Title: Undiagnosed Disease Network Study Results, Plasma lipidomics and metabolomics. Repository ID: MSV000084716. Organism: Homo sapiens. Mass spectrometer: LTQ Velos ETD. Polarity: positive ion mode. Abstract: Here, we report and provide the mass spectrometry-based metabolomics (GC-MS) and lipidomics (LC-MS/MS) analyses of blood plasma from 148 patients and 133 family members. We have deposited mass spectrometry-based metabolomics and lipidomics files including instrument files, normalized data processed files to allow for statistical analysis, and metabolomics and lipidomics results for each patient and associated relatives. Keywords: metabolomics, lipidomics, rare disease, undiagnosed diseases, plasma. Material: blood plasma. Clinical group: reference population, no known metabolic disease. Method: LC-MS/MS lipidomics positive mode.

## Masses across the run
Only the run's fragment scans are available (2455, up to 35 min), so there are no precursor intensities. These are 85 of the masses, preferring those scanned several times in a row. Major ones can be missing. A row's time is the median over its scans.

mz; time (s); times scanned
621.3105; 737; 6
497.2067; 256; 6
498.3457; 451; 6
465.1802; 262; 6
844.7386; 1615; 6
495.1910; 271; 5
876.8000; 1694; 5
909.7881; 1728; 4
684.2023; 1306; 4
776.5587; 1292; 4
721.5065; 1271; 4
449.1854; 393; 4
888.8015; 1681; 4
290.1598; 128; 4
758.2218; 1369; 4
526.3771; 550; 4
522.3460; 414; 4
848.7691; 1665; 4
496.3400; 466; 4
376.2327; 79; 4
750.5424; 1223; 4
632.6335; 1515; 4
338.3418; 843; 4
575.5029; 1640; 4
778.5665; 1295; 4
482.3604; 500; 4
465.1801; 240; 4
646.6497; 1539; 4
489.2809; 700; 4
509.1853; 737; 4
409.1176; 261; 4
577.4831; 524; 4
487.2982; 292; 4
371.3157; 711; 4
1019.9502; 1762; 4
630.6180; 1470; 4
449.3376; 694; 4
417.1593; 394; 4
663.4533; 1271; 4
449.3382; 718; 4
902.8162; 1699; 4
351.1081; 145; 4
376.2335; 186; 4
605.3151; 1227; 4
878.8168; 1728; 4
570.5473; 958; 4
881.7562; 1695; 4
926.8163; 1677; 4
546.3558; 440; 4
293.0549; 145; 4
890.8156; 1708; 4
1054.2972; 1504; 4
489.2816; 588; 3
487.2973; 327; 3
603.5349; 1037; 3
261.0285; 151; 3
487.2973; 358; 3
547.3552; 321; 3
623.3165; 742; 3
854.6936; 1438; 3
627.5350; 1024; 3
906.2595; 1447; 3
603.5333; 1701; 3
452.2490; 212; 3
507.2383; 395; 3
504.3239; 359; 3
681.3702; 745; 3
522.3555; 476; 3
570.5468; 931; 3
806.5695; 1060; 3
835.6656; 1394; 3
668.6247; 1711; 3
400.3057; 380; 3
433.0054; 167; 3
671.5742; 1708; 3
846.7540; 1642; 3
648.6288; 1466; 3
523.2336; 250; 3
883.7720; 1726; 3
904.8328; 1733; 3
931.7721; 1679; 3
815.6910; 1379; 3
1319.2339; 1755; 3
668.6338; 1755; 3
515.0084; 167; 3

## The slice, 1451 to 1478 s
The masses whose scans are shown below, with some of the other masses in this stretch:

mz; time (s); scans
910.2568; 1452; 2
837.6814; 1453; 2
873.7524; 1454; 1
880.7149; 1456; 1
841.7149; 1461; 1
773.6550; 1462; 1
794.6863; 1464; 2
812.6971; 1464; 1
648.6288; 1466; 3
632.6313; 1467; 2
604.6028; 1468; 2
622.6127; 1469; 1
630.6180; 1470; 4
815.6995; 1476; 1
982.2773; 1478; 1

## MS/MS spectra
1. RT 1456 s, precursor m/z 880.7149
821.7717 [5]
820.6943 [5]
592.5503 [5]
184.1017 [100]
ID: The ion is C52H99NO7P+. A better scan would help confirm this.
Peaks:
820.6943: C50H95NO5P+ (C2H4O2 lost)

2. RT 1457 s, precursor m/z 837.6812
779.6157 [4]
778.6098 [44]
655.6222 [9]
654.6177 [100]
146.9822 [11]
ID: Probably SM 42:1;O2, C47H95N2O6P, as [M+Na]+.
Peaks:
778.6098: C44H86NNaO6P+ (C3H9N lost)
146.9822: C2H5NaO4P+

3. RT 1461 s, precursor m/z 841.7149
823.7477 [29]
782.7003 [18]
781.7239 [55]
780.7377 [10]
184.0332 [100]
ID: Tentative composition C49H98N2O6P+. A better scan would help confirm this. Some main peaks are unassigned, so the spectrum may be mixed.

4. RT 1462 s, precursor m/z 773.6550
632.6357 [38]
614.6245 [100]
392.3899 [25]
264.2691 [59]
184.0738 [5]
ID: Probably PE-Cer 42:1;O2, C44H89N2O6P, as [M+H]+.
Peaks:
632.6357: C42H82NO2+ (C2H8NO4P lost)
614.6245: C42H80NO+
392.3899: C26H50NO+
264.2691: C18H34N+
184.0738: C5H15NO4P+

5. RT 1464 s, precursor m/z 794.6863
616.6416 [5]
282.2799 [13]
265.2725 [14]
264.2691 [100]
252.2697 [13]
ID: Likely formula C48H93NO8 ([M+H-H2O]+, ion C48H92NO7+). Likely class: Sphingolipids.
Peaks:
616.6416: C42H82NO+ (C6H10O6 lost)
282.2799: C18H36NO+
264.2691: C18H34N+
252.2697: C17H34N+

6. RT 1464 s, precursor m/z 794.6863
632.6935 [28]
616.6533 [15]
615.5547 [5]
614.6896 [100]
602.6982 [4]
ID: The ion is C48H92NO7+. A better scan would help confirm this.

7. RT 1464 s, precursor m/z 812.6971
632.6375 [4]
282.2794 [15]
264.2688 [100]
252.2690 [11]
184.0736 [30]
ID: The fragments point to hexosylceramide: HexCer 18:1;O2/24:0, C48H93NO8, [M+H]+.
Peaks:
282.2794: C18H36NO+
264.2688: C18H34N+
252.2690: C17H34N+

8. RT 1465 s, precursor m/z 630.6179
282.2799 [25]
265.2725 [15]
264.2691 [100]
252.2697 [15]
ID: Lipid: Cer 18:1;O2/24:1 (C42H81NO3, [M+H-H2O]+).
Peaks:
282.2799: C18H36NO+
264.2691: C18H34N+
252.2697: C17H34N+

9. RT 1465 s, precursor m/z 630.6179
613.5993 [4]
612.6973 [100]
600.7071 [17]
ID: Tentative composition C42H80NO2+. A better scan would help confirm this. Some main peaks are unassigned, so the spectrum may be mixed.

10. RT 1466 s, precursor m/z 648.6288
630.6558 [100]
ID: Elutes with scan 8, and together they fit one molecule, C42H81NO3, as [M+H-H2O]+ there and [M+H]+ here. So this ion is probably C42H82NO3+.

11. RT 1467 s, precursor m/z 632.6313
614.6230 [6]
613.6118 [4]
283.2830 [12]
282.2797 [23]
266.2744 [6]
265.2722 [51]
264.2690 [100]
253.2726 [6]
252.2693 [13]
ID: The fragments point to ceramide: Cer 18:1;O2/24:0, C42H83NO3, [M+H-H2O]+.
Peaks:
614.6230: C42H80NO+ (H2O lost)
282.2797: C18H36NO+
264.2690: C18H34N+
252.2693: C17H34N+

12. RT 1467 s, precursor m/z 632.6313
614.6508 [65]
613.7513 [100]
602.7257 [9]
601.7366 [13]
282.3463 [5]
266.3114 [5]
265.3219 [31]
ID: Likely inorganic or metal-containing ion. A better scan would help confirm this.

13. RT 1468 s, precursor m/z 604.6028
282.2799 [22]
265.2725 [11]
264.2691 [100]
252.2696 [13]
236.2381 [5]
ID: Lipid: Cer 18:1;O2/22:0 (C40H79NO3, [M+H-H2O]+).
Peaks:
282.2799: C18H36NO+
264.2691: C18H34N+
252.2696: C17H34N+
236.2381: C16H30N+

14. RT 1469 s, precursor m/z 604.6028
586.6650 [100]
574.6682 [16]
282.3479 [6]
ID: Tentative composition C40H78NO2+. A better scan would help confirm this. Some main peaks are unassigned, so the spectrum may be mixed.

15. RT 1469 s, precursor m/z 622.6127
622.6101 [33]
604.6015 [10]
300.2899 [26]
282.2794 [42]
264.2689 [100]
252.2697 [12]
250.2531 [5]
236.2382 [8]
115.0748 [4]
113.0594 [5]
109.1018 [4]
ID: Comes out with scan 13, and the two masses fit one molecule, C40H79NO3, as [M+H-H2O]+ there and [M+H]+ here. [M+H]+ of Cer 18:1;O2/22:0, C40H79NO3 (rule-based lipid annotation).
Peaks:
622.6101: precursor
604.6015: C40H78NO2+ (H2O lost)
300.2899: C18H38NO2+
282.2794: C18H36NO+
264.2689: C18H34N+
252.2697: C17H34N+
250.2531: C17H32N+
236.2382: C16H30N+
115.0748: C6H11O2+
113.0594: C6H9O2+
109.1018: C8H13+

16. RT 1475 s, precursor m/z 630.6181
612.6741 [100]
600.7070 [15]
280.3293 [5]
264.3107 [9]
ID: The ion is C42H80NO2+. A better scan would help confirm this. Some main peaks are unassigned, so the spectrum may be mixed.

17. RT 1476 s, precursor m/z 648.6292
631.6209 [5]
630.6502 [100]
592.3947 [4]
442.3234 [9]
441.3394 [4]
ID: Elutes with scan 8, and the two masses fit one molecule, C42H81NO3, as [M+H-H2O]+ there and [M+H]+ here. That would make the ion C42H82NO3+.

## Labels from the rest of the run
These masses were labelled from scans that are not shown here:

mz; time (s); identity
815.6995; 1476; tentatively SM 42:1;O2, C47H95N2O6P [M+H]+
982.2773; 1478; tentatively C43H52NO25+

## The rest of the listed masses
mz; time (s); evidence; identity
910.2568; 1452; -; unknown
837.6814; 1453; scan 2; likely SM 42:1;O2, C47H95N2O6P [M+Na]+
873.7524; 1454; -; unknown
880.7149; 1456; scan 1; probably C52H99NO7P+
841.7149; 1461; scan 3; tentatively C49H98N2O6P+ (the spectrum may be mixed)
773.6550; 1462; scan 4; likely PE-Cer 42:1;O2, C44H89N2O6P [M+H]+
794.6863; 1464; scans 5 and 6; probably C48H93NO8 [M+H-H2O]+
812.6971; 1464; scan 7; HexCer 18:1;O2/24:0, C48H93NO8 [M+H]+
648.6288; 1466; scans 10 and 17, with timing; probably [M+H]+ of the molecule that gives 630.6180 (Cer 18:1;O2/24:1)
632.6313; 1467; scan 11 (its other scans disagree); Cer 18:1;O2/24:0, C42H83NO3 [M+H-H2O]+
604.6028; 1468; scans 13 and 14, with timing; probably [M+H-H2O]+ of the molecule that gives 622.6127 (Cer 18:1;O2/22:0)
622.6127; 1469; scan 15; Cer 18:1;O2/22:0, C40H79NO3 [M+H]+
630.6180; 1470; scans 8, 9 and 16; Cer 18:1;O2/24:1, C42H81NO3 [M+H-H2O]+

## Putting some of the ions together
- At 1469 s, 2 masses probably come from one molecule, Cer 18:1;O2/22:0 (C40H79NO3): 622.6127 [M+H]+ and 604.6028 [M+H-H2O]+.
- At 1470 s, 2 masses probably come from one molecule, Cer 18:1;O2/24:1 (C42H81NO3): 630.6180 [M+H-H2O]+ and 648.6288 [M+H]+.